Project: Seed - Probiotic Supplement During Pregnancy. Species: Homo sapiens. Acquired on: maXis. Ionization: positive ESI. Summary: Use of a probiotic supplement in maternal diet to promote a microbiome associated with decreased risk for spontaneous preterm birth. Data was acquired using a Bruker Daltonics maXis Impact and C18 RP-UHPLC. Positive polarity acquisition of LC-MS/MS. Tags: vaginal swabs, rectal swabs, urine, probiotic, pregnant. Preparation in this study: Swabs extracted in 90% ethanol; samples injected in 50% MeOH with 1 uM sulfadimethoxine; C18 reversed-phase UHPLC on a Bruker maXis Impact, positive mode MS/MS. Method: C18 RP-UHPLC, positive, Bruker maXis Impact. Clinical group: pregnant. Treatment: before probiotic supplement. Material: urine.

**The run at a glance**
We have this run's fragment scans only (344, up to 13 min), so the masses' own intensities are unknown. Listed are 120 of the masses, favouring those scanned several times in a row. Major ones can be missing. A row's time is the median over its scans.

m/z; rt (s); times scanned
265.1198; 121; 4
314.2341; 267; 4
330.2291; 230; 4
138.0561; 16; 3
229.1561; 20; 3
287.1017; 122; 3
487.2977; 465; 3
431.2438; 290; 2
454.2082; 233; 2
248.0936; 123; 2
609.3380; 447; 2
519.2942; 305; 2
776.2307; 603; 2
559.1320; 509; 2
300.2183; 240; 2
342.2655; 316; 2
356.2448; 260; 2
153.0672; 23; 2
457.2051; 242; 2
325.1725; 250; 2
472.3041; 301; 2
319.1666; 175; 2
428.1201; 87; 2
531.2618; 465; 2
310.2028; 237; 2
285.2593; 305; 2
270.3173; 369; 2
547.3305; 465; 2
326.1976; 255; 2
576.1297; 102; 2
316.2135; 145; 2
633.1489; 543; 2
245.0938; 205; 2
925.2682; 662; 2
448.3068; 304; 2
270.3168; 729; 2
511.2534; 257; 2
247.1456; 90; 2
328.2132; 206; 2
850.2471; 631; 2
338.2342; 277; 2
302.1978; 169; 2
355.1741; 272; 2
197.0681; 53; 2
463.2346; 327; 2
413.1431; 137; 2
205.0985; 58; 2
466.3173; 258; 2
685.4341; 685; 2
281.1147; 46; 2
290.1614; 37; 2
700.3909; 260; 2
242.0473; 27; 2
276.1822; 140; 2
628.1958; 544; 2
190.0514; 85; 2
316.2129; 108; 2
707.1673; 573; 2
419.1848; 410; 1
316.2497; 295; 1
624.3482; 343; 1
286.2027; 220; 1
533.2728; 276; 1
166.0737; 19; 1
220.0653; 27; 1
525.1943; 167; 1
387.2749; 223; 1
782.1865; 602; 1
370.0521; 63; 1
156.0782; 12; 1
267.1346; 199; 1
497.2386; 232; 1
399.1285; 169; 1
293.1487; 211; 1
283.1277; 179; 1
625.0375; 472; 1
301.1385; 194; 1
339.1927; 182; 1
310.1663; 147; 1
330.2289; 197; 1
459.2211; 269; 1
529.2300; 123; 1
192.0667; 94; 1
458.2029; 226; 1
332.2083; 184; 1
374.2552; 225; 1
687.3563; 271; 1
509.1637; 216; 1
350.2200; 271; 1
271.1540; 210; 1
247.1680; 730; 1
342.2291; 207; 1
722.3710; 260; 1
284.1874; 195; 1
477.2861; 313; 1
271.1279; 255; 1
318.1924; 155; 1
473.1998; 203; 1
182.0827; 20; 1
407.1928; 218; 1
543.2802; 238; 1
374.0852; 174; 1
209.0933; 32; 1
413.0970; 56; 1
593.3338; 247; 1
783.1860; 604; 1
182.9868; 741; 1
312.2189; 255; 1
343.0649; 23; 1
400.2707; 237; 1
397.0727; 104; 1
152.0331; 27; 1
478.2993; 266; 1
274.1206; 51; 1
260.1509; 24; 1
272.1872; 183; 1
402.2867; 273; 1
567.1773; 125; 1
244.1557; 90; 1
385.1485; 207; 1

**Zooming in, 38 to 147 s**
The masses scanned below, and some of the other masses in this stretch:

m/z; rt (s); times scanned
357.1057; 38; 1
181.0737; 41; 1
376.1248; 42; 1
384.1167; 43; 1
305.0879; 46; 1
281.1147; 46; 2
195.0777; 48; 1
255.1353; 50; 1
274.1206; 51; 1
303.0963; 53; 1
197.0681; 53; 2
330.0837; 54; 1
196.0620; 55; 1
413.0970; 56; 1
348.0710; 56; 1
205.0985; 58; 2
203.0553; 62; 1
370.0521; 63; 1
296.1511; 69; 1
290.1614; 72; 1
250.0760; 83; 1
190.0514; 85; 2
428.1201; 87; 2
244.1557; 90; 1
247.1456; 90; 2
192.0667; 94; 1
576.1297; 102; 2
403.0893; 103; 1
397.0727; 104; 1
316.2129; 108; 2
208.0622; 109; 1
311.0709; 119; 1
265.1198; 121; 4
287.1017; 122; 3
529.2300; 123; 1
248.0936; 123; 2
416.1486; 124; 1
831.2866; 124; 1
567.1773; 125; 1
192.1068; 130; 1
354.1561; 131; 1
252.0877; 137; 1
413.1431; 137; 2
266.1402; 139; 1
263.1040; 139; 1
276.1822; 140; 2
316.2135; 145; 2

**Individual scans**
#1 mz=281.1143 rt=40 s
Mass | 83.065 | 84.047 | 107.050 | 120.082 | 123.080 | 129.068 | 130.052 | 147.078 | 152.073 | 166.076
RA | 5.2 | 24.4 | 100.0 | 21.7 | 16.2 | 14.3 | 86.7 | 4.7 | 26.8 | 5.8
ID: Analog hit: a known compound | NC(=O)CCC(NC(=O)CCc1ccccc1)C(=O)O | [M+H]+ | delta +1.9793 | +O -CH2. So [M+H]+ of C13H16N2O5. The formula is firmer than the structure.
Peak assignments: 107.050 C7H7O+ (loss of C6H10N2O4) | 129.068 C5H9N2O2+ (loss of C8H8O3) | 130.052 C5H8NO3+ (loss of C8H9NO2) | 147.078 C5H11N2O3+ (loss of C8H6O2) | 152.073 C8H10NO2+ (loss of C5H7NO3)

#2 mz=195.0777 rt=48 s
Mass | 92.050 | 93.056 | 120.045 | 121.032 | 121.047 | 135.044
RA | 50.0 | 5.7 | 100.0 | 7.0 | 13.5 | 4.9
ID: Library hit: 4-Aminohippuric acid; C9H10N2O3; [M+H]+; Nc1ccc(C(=O)NCC(=O)O)cc1.
Peak assignments: 92.050 C6H6N+ (piece *c1ccc(N)cc1) | 120.045 C7H6NO+ (piece *C(=O)c1ccc(N)cc1)

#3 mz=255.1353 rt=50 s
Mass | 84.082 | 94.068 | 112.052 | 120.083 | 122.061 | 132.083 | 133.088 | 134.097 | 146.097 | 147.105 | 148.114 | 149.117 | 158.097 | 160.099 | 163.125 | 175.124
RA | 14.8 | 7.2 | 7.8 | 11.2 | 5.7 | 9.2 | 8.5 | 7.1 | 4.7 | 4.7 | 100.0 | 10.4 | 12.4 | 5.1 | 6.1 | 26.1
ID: C12H19N2O4+; most likely C12H18N2O4 as [M+H]+. No structure assigned. Estimated probability 0.90.
Peak assignments: 84.082 C5H10N+ (loss of C7H9NO4) | 120.083 C8H10N+ (loss of C4H9NO4) | 122.061 C7H8NO+ (loss of C5H11NO3) | 132.083 C9H10N+ (loss of C3H9NO4) | 133.088 C6H13O3+ (loss of C6H6N2O) | 134.097 C9H12N+ (loss of C3H7NO4) | 146.097 C10H12N+ (loss of C2H7NO4) | 148.114 C10H14N+ (loss of C2H5NO4) | 158.097 C11H12N+ | 160.099 C7H14NO3+ (loss of C5H5NO) | 163.125 C10H15N2+ (loss of C2H4O4) | 175.124 C11H15N2+ (loss of CH4O4)

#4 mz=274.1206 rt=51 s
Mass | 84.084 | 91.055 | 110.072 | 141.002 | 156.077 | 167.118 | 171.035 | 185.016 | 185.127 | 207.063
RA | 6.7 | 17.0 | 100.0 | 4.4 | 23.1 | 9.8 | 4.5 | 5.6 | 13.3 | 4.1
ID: Tentatively O=C(Cc1ccccc1)NC(Cc1cnc[nH]1)C(=O)O (C14H15N3O3, [M+H]+). This scan alone may not settle the call. Estimated probability 0.59.
Peak assignments: 91.055 C7H7+ (loss of C7H9N3O3) | 110.072 C5H8N3+ (loss of C9H8O3)
Candidates for C14H15N3O3 [M+H]+, with the chance of each: O=C(Cc1ccccc1)NC(Cc1cnc[nH]1)C(=O)O: 0.59 | something else: 0.41

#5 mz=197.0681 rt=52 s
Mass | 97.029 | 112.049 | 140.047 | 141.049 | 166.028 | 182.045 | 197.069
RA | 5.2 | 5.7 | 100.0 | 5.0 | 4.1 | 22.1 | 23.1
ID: C7H8N4O3, seen as [M+H]+. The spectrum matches 1,7-dimethyluric acid, Cn1c(=O)[nH]c2[nH]c(=O)n(C)c2c1=O (MSI level 2).
Peak assignments: 97.029 C5H5O2+ (loss of C2H4N4O) | 140.047 C5H6N3O2+ (loss of C2H3NO) | 182.045 C6H6N4O3+• | 197.069 C7H9N4O3+ (precursor)

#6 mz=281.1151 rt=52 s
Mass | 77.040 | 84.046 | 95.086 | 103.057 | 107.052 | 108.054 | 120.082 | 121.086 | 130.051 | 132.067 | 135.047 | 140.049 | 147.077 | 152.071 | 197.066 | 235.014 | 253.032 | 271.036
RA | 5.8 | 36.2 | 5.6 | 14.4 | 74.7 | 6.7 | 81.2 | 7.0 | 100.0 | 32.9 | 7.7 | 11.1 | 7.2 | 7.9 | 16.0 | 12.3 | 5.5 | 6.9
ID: C13H17N2O5+; most likely C13H16N2O5 as [M+H]+. No structure assigned. Estimated probability 0.84. Likely class: Carboxylic acids and derivatives. This scan alone may not settle the call.
Peak assignments: 77.040 C6H5+ | 84.046 C4H6NO+ (loss of C9H11NO4) | 95.086 C7H11+ (loss of C6H6N2O5) | 120.082 C8H10N+ (loss of C5H7NO5) | 130.051 C5H8NO3+ (loss of C8H9NO2) | 132.067 C5H10NO3+ (loss of C8H7NO2) | 140.049 C7H8O3+• | 147.077 C5H11N2O3+ (loss of C8H6O2)

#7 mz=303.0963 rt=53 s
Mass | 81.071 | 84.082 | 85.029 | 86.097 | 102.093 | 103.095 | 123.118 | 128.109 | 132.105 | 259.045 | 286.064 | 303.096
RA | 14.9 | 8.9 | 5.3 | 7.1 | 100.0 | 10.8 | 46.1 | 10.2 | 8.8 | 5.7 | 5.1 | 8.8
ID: C13H16N2NaO5+; most likely C13H16N2O5 as [M+Na]+. No structure assigned. Estimated probability 0.91. Likely class: Carboxylic acids and derivatives. Another ion of the same compound would help confirm this.
Peak assignments: 81.071 C6H9+ | 84.082 C5H10N+ | 85.029 C4H5O2+ | 86.097 C5H12N+ | 102.093 C5H12NO+ | 123.118 C9H15+ (loss of C4HN2NaO5) | 128.109 C7H14NO+ (loss of C6H2NNaO4) | 303.096 C13H16N2NaO5+ (precursor)

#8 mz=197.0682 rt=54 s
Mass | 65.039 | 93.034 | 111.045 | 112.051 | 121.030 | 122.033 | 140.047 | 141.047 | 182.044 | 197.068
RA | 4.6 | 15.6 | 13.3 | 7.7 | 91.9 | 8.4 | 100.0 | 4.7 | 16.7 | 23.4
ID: Composition C7H9N4O3+; not identified further. Estimated probability 1.00. Likely class: Imidazopyrimidines.
Peak assignments: 65.039 C5H5+ (loss of C2H4N4O3) | 112.051 C4H6N3O+ (loss of C3H3NO2) | 140.047 C5H6N3O2+ (loss of C2H3NO) | 182.044 C6H6N4O3+• | 197.068 C7H9N4O3+ (precursor)

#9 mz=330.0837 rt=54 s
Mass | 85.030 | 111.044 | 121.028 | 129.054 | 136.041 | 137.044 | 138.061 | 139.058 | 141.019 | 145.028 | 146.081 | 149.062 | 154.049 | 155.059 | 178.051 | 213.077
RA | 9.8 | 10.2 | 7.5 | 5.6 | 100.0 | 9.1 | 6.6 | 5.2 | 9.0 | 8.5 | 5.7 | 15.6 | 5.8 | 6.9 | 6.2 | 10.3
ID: C13H16NO9+; most likely C13H15NO9 as [M+H]+. No structure assigned. Estimated probability 0.84. Likely class: Organooxygen compounds.
Peak assignments: 85.030 C4H5O2+ | 111.044 C6H7O2+ | 121.028 C7H5O2+ | 136.041 C7H6NO2+ (loss of C6H10O7) | 141.019 C6H5O4+ (loss of C7H11NO5) | 178.051 C9H8NO3+ (loss of C4H8O6) | 213.077 C10H13O5+ (loss of C3H3NO4)

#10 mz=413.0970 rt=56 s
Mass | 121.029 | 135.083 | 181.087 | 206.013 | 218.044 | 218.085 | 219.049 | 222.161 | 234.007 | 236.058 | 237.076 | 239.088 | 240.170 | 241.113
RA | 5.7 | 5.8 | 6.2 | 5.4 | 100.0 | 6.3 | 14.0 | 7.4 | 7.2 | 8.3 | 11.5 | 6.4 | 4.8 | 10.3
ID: [2M+Na]+ of C9H9NO4; a weak lead is m-Hydroxyhippuric acid, O=C(O)CNC(=O)c1cccc(O)c1 or something close to it. Another ion of the same compound would help confirm this. Estimated probability 0.64.
Peak assignments: 121.029 C7H5O2+ | 181.087 C10H13O3+ | 218.044 C9H9NNaO4+ (loss of C9H9NO4) | 236.058 C11H10NO5+ (loss of C7H8NNaO3) | 237.076 C10H14NaO5+ (loss of C8H4N2O3) | 241.113 C15H15NO2+•

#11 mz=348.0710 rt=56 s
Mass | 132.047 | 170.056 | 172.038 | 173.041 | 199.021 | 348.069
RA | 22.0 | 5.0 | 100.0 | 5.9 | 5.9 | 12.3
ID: C14H15NNaO8+; most likely C14H15NO8 as [M+Na]+. No structure assigned. Estimated probability 0.78. Likely class: Organooxygen compounds.
Peak assignments: 132.047 C8H6NO+ | 172.038 C8H7NNaO2+ (loss of C6H8O6) | 348.069 C14H15NNaO8+ (precursor)
Candidates for C14H15NO8 [M+Na]+, with the chance of each: Dihyroxy-1H-indole glucuronide I, O=C(O)C1OC(Oc2cc3[nH]ccc3cc2O)C(O)C(O)C1O: 0.05 | O=C(O)C1OC(OC2C=NOc3ccccc32)C(O)C(O)C1O (in silico): 0.05 | something else: 0.90

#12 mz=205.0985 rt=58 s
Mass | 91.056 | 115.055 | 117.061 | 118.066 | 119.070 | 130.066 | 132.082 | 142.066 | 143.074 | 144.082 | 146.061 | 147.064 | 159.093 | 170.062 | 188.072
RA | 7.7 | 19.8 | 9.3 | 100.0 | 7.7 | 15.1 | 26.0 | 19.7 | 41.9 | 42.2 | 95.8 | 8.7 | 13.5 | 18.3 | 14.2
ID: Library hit: Tryptophan; C11H12N2O2; [M+H]+; C(=O)(O)C(N)Cc1c[nH]c2ccccc12. Belongs to Organoheterocyclic compounds > Indoles and derivatives.
Peak assignments: 91.056 C7H7+ (loss of C4H6N2O2) | 115.055 C9H7+ (loss of C2H6N2O2) | 118.066 C8H8N+ (piece *c1c[nH]c2ccccc12) | 130.066 C9H8N+ indolylmethyl (quinolinium) | 132.082 C9H10N+ (piece *Cc1c[nH]c2ccccc12) | 142.066 C10H8N+ (loss of CH5NO2) | 143.074 C10H9N+• | 144.082 C10H10N+ (loss of CH3NO2) | 146.061 C9H8NO+ (loss of C2H5NO) | 159.093 C10H11N2+ tryptophan immonium | 170.062 C11H8NO+ (loss of H2O + NH3) | 188.072 C11H10NO2+ (loss of NH3)

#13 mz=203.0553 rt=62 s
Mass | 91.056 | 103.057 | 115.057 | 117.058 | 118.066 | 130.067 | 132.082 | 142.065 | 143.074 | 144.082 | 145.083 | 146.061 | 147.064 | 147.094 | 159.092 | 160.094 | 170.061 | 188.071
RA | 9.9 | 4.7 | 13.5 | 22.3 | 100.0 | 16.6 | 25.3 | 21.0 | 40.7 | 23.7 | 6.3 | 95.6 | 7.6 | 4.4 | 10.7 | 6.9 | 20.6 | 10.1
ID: Composition C7H8N4NaO2+; not identified further. Another ion of the same compound would help confirm this. Some main peaks are unassigned, so the spectrum may be mixed.

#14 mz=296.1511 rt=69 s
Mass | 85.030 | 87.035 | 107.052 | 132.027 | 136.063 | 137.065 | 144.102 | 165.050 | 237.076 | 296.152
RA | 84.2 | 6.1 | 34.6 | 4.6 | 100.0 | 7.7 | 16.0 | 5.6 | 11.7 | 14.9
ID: Composition C15H22NO5+; not identified further. This scan alone may not settle the call. Estimated probability 0.92.
Peak assignments: 85.030 C4H5O2+ | 136.063 C4H10NO4+ (loss of C11H12O) | 296.152 C15H22NO5+ (precursor)
Candidates for C15H21NO5 [M+H]+, with the chance of each: 4-hydroxyphenylacetoylcarnitine, C[N+](C)(C)CC(CC(=O)[O-])OC(=O)Cc1ccc(O)cc1: 0.15 | something else: 0.85

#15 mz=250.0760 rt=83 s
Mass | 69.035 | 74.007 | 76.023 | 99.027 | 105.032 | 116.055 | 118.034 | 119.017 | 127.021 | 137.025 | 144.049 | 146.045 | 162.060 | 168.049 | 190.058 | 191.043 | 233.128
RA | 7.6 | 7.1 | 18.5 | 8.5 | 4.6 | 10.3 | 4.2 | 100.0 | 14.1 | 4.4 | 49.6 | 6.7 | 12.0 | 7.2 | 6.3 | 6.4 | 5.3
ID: C9H16NO5S+; most likely C9H15NO5S as [M+H]+. No structure assigned. Estimated probability 0.99. Likely class: Carboxylic acids and derivatives.
Peak assignments: 69.035 C4H5O+ (loss of C5H11NO4S) | 74.007 C2H4NS+ (loss of C7H12O5) | 76.023 C2H6NS+ (loss of C7H10O5) | 99.027 C5H7S+ (loss of C4H9NO5) | 118.034 C4H8NOS+ (loss of C5H8O4) | 119.017 C4H7O2S+ (loss of C5H9NO3) | 127.021 C6H7OS+ (loss of C3H9NO4) | 137.025 C7H5O3+ | 144.049 C6H10NOS+ (loss of C3H6O4) | 162.060 C6H12NO2S+ (loss of C3H4O3) | 168.049 C8H10NOS+
Candidates for C9H15NO5S [M+H]+, with the chance of each: CC(=O)NC(CSCC(C)C(=O)O)C(=O)O: 0.26 | 2-(2-acetamido-2-carboxyethyl)sulfanylbutanoic acid, CCC(SCC(NC(C)=O)C(=O)O)C(=O)O: 0.03 | CC(=O)NC(CSCCCC(=O)O)C(=O)O (in silico): 0.03 | something else: 0.68

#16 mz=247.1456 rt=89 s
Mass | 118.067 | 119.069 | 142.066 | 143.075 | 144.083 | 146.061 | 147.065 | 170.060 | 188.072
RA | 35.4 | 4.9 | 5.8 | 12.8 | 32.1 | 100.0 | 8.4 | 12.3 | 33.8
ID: Composition C14H19N2O2+; not identified further. Estimated probability 1.00. Likely class: Carboxylic acids and derivatives.
Peak assignments: 118.067 C8H8N+ (loss of C6H11NO2) | 142.066 C10H8N+ (loss of C4H11NO2) | 143.075 C10H9N+• | 144.083 C10H10N+ (loss of C4H9NO2) | 146.061 C9H8NO+ (loss of C5H11NO) | 188.072 C11H10NO2+ (loss of C3H9N)

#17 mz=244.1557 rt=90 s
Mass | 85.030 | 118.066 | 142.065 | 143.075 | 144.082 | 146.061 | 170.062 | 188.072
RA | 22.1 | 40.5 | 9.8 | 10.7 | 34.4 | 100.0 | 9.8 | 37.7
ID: Composition C12H22NO4+; not identified further. Estimated probability 0.94. Likely class: Fatty Acyls.
Peak assignments: 85.030 C4H5O2+ (loss of C8H17NO2) | 118.066 C8H8N+ | 142.065 C10H8N+ | 143.075 C10H9N+• | 144.082 C10H10N+ | 146.061 C9H8NO+

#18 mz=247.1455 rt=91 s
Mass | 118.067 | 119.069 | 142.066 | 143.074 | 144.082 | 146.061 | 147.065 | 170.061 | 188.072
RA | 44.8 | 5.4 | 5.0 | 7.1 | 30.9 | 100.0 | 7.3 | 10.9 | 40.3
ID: Composition C14H19N2O2+; not identified further. Estimated probability 1.00.
Peak assignments: 118.067 C8H8N+ (loss of C6H11NO2) | 142.066 C10H8N+ (loss of C4H11NO2) | 144.082 C10H10N+ (loss of C4H9NO2) | 146.061 C9H8NO+ (loss of C5H11NO) | 170.061 C11H8NO+ | 188.072 C11H10NO2+ (loss of C3H9N)

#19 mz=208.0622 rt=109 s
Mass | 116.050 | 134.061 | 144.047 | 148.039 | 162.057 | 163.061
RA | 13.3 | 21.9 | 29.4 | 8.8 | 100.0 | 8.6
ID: C10H10NO4+; most likely C10H9NO4 as [M+H]+. No structure assigned. Estimated probability 1.00. Likely class: Indoles and derivatives.
Peak assignments: 116.050 C8H6N+ (loss of C2H4O4) | 134.061 C8H8NO+ (loss of C2H2O3) | 162.057 C9H8NO2+ (loss of CH2O2)
Candidates for C10H9NO4 [M+H]+, with the chance of each: 2-(7-hydroxy-2-oxo-1,3-dihydroindol-3-yl)acetic acid, O=C(O)CC1C(=O)Nc2c(O)cccc21: 0.14 | 2-(6-hydroxy-2-oxo-1,3-dihydroindol-3-yl)acetic acid, O=C(O)CC1C(=O)Nc2cc(O)ccc21: 0.05 | 2-(5-hydroxy-2-oxo-1,3-dihydroindol-3-yl)acetic acid, O=C(O)CC1C(=O)Nc2ccc(O)cc21 (in silico): 0.03 | something else: 0.78

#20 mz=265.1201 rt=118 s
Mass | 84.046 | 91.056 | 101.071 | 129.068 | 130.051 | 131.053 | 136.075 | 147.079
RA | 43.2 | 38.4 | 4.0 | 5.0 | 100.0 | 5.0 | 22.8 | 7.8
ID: [M+H]+ of Phenylacetylglutamine (C13H16N2O4); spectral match. NC(=O)CCC(NC(=O)Cc1ccccc1)C(=O)O. Belongs to Carboxylic acids and derivatives.
Peak assignments: 84.046 C4H6NO+ (loss of C9H11NO3) | 91.056 C7H7+ benzyl/tropylium | 101.071 C4H9N2O+ (loss of C9H8O3) | 130.051 C5H8NO3+ (piece *C(CCC(N)=O)C(=O)O)

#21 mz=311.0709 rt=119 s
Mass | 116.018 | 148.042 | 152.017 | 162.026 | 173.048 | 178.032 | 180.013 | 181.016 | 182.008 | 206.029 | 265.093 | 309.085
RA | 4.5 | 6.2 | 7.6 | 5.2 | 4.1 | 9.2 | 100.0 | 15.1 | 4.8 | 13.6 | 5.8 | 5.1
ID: C13H15N2O5S+; most likely C13H14N2O5S as [M+H]+. No structure assigned. Estimated probability 1.00. Likely class: Carboxylic acids and derivatives.
Peak assignments: 116.018 C4H6NOS+ (loss of C9H9NO4) | 152.017 C7H6NOS+ (loss of C6H9NO4) | 180.013 C8H6NO2S+ (loss of C5H9NO3) | 206.029 C10H8NO2S+ (loss of C3H7NO3)

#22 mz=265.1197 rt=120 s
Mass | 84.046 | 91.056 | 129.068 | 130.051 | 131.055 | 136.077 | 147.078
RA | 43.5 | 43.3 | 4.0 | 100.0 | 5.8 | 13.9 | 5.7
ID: [M+H]+ of Phenylacetylglutamine (C13H16N2O4); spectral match. NC(=O)CCC(NC(=O)Cc1ccccc1)C(=O)O.
Peak assignments: 84.046 C4H6NO+ (loss of C9H11NO3) | 91.056 C7H7+ benzyl/tropylium | 129.068 C5H9N2O2+ (loss of C8H8O2) | 130.051 C5H8NO3+ (piece *C(CCC(N)=O)C(=O)O) | 136.077 C8H10NO+ (piece *NC(=O)Cc1ccccc1) | 147.078 C5H11N2O3+ (piece *NC(CCC(N)=O)C(=O)O)

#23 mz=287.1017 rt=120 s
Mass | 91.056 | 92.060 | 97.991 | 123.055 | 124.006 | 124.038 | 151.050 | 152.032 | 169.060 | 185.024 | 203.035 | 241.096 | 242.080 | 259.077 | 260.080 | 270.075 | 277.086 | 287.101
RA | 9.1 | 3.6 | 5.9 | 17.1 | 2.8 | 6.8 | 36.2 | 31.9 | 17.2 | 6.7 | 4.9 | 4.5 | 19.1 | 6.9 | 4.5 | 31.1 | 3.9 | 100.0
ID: Elutes with scan 20, and together they fit one molecule, C13H16N2O4, as [M+H]+ there and [M+Na]+ here. C13H16N2O4, seen as [M+Na]+; assigned to Phenylacetylglutamine, NC(=O)CCC(NC(=O)Cc1ccccc1)C(=O)O. Estimated probability 0.95.
Peak assignments: 91.056 C7H7+ benzyl/tropylium | 123.055 C4H8N2NaO+ (loss of C9H8O3) | 124.038 C4H7NNaO2+ (loss of C9H9NO2) | 151.050 C5H8N2NaO2+ (loss of C8H8O2) | 169.060 C5H10N2NaO3+ (loss of C8H6O) | 241.096 C12H14N2NaO2+ (loss of CH2O2) | 242.080 C12H13NNaO3+ (loss of CH3NO) | 260.080 C11H13N2NaO4+• | 270.075 C13H13NNaO4+ (loss of NH3) | 287.101 C13H16N2NaO4+ (precursor)
Candidates for C13H16N2O4 [M+Na]+, with the chance of each: Phenylacetylglutamine, NC(=O)CCC(NC(=O)Cc1ccccc1)C(=O)O: 0.95 | something else: 0.05

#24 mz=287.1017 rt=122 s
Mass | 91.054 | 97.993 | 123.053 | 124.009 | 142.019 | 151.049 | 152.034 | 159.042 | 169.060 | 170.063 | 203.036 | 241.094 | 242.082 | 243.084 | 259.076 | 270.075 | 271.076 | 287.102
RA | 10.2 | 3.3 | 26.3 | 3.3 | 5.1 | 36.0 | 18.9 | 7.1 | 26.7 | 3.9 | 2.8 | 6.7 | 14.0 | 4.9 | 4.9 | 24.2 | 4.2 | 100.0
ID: Elutes with scan 20, and the two masses fit one molecule, C13H16N2O4, as [M+H]+ there and [M+Na]+ here. C13H16N2O4, seen as [M+Na]+; assigned to Phenylacetylglutamine, NC(=O)CCC(NC(=O)Cc1ccccc1)C(=O)O. Estimated probability 0.94. Likely class: Carboxylic acids and derivatives.
Peak assignments: 91.054 C7H7+ benzyl/tropylium | 123.053 C4H8N2NaO+ (loss of C9H8O3) | 151.049 C5H8N2NaO2+ (loss of C8H8O2) | 152.034 C5H7NNaO3+ (loss of C8H9NO) | 159.042 C5H7N2O4+ (loss of C8H9Na) | 169.060 C5H10N2NaO3+ (loss of C8H6O) | 203.036 C11H7O4+ | 242.082 C12H13NNaO3+ (loss of CH3NO) | 270.075 C13H13NNaO4+ (loss of NH3) | 287.102 C13H16N2NaO4+ (precursor)
Candidates for C13H16N2O4 [M+Na]+, with the chance of each: Phenylacetylglutamine, NC(=O)CCC(NC(=O)Cc1ccccc1)C(=O)O: 0.94 | something else: 0.06

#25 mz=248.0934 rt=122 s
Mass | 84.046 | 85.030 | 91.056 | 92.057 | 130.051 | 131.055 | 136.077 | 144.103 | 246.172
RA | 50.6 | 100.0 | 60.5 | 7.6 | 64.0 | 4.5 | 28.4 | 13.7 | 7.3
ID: C13H14NO4+; most likely C13H13NO4 as [M+H]+. No structure assigned. Estimated probability 0.74.
Peak assignments: 84.046 C4H6NO+ (loss of C9H8O3) | 85.030 C4H5O2+ (loss of C9H9NO2) | 91.056 C7H7+ (loss of C6H7NO4) | 130.051 C5H8NO3+ (loss of C8H6O) | 136.077 C8H10NO+ (loss of C5H4O3)

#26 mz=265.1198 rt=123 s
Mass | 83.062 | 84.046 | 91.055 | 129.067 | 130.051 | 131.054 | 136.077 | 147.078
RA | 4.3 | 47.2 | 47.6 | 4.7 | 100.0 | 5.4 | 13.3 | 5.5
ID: Level 2: Phenylacetylglutamine | C13H16N2O4 | [M+H]+ | C(=O)(O)C(CCC(N)=O)NC(=O)Cc1ccccc1.
Peak assignments: 83.062 C4H7N2+ (loss of C9H10O4) | 84.046 C4H6NO+ (loss of C9H11NO3) | 91.055 C7H7+ benzyl/tropylium | 129.067 C5H9N2O2+ (loss of C8H8O2) | 130.051 C5H8NO3+ (piece *C(CCC(N)=O)C(=O)O) | 136.077 C8H10NO+ (piece *NC(=O)Cc1ccccc1) | 147.078 C5H11N2O3+ (piece *NC(CCC(N)=O)C(=O)O)

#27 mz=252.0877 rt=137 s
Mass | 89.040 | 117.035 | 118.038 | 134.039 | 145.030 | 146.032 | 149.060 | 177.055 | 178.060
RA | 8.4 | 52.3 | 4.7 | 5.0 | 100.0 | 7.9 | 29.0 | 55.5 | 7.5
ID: Composition C12H14NO5+; not identified further. Estimated probability 0.99.
Peak assignments: 89.040 C7H5+ (loss of C5H9NO5) | 117.035 C8H5O+ (loss of C4H9NO4) | 145.030 C9H5O2+ (loss of C3H9NO3) | 149.060 C9H9O2+ (loss of C3H5NO3) | 177.055 C10H9O3+ (loss of C2H5NO2)

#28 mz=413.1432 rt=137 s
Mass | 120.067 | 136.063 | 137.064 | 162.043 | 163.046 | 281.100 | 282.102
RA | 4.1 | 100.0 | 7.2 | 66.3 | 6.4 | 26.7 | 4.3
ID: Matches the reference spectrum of N6-Threonylcarbamoyladenosine. Formula C15H20N6O8, ion [M+H]+, structure CC(O)C(NC(=O)Nc1ncnc2c1ncn2C1OC(CO)C(O)C1O)C(=O)O. Compound class: Nucleosides, nucleotides, and analogues / Purine nucleosides.
Peak assignments: 120.067 C4H10NO3+ (piece *NC(C(=O)O)C(C)O) | 136.063 C5H6N5+ protonated adenine | 162.043 C6H4N5O+

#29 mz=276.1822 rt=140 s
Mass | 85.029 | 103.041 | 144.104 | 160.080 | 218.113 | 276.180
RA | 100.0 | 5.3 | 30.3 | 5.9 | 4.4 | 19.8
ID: [M+H]+ of CAR 6:0;O, C13H25NO5 (rule-based lipid annotation).
Peak assignments: 85.029 C4H5O2+ (loss of C9H21NO3) | 103.041 C4H7O3+ (loss of C9H19NO2) | 144.104 C7H14NO2+ (loss of C6H12O3) | 276.180 C13H26NO5+ (precursor)

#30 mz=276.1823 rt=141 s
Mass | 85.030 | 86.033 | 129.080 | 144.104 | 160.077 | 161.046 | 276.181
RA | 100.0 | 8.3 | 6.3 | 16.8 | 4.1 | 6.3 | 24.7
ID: acylcarnitine; CAR 6:0;O; C13H25NO5; [M+H]+.
Peak assignments: 85.030 C4H5O2+ (loss of C9H21NO3) | 144.104 C7H14NO2+ (loss of C6H12O3) | 160.077 C10H10NO+ | 161.046 C6H9O5+ (loss of C7H17N) | 276.181 C13H26NO5+ (precursor)

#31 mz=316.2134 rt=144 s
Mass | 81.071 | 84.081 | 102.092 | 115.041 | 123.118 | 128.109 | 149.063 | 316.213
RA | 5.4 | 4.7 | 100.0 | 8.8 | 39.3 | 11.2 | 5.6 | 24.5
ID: C16H30NO5+; most likely C16H29NO5 as [M+H]+. No structure assigned. Estimated probability 0.91. Likely class: Fatty Acyls.
Peak assignments: 81.071 C6H9+ | 84.081 C5H10N+ | 102.092 C5H12NO+ | 115.041 C5H7O3+ | 123.118 C9H15+ (loss of C7H15NO5) | 128.109 C7H14NO+ (loss of C9H16O4) | 316.213 C16H30NO5+ (precursor)
Candidates for C16H29NO5 [M+H]+, with the chance of each: COC(=O)CCC(=O)OCCN1C(C)(C)CC(O)CC1(C)C: 0.11 | CC1(C)CC(OC(=O)CCCC(=O)O)CC(C)(C)N1CCO (in silico): 0.03 | COC(=O)CCC(=O)OC1CC(C)(C)N(CCO)C(C)(C)C1 (in silico): 0.03 | something else: 0.83

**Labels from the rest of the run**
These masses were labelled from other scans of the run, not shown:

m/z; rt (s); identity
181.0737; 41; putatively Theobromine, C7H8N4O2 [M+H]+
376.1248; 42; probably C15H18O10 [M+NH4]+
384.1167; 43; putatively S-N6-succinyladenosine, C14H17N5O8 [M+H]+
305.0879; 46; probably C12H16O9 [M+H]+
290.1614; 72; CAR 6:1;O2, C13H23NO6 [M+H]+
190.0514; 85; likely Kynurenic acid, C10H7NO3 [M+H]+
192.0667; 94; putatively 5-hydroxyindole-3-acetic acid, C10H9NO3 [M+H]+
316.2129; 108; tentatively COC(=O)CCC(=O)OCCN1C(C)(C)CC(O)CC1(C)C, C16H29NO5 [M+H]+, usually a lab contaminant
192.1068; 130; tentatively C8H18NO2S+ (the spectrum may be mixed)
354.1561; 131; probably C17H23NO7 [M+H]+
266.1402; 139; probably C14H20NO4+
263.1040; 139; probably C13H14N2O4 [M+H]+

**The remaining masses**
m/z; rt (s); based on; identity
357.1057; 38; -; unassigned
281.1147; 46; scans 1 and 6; probably C13H16N2O5 [M+H]+
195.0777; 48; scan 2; putatively 4-Aminohippuric acid, C9H10N2O3 [M+H]+
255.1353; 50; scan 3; probably C12H18N2O4 [M+H]+
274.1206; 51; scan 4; tentatively O=C(Cc1ccccc1)NC(Cc1cnc[nH]1)C(=O)O, C14H15N3O3 [M+H]+
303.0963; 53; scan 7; probably C13H16N2O5 [M+Na]+
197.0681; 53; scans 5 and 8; putatively 1,7-dimethyluric acid, C7H8N4O3 [M+H]+
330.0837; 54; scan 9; probably C13H15NO9 [M+H]+
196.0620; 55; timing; probably [M+H]+ of the molecule that gives 413.0970 (tentatively m-Hydroxyhippuric acid or an isomer)
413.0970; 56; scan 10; tentatively m-Hydroxyhippuric acid or an isomer, C9H9NO4 [2M+Na]+
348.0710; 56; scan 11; probably C14H15NO8 [M+Na]+
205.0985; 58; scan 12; putatively Tryptophan, C11H12N2O2 [M+H]+
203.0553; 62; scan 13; probably C7H8N4NaO2+ (the spectrum may be mixed)
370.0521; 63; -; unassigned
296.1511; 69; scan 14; probably C15H22NO5+
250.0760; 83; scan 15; probably C9H15NO5S [M+H]+
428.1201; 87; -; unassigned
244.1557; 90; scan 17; C12H22NO4+
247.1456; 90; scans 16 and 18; C14H19N2O2+
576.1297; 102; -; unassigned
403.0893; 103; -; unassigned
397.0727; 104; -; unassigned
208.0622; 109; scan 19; probably C10H9NO4 [M+H]+
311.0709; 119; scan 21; probably C13H14N2O5S [M+H]+
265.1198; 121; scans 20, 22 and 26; putatively Phenylacetylglutamine, C13H16N2O4 [M+H]+
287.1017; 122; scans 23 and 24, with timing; probably [M+Na]+ of the molecule that gives 265.1198 (putatively Phenylacetylglutamine)
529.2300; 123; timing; probably [2M+H]+ of the molecule that gives 265.1198 (putatively Phenylacetylglutamine)
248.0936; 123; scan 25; probably C13H13NO4 [M+H]+
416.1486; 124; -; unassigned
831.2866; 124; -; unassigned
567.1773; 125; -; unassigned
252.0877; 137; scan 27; C12H14NO5+
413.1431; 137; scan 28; putatively N6-Threonylcarbamoyladenosine, C15H20N6O8 [M+H]+
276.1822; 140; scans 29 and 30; CAR 6:0;O, C13H25NO5 [M+H]+
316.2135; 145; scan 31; probably C16H29NO5 [M+H]+

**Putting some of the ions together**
- At 56 s, 2 masses probably come from one molecule, tentatively m-Hydroxyhippuric acid or an isomer (C9H9NO4): 413.0970 [2M+Na]+ and 196.0620 [M+H]+.
- At 121 s, 3 masses probably come from one molecule, putatively Phenylacetylglutamine (C13H16N2O4): 265.1198 [M+H]+, 287.1017 [M+Na]+ and 529.2300 [2M+H]+.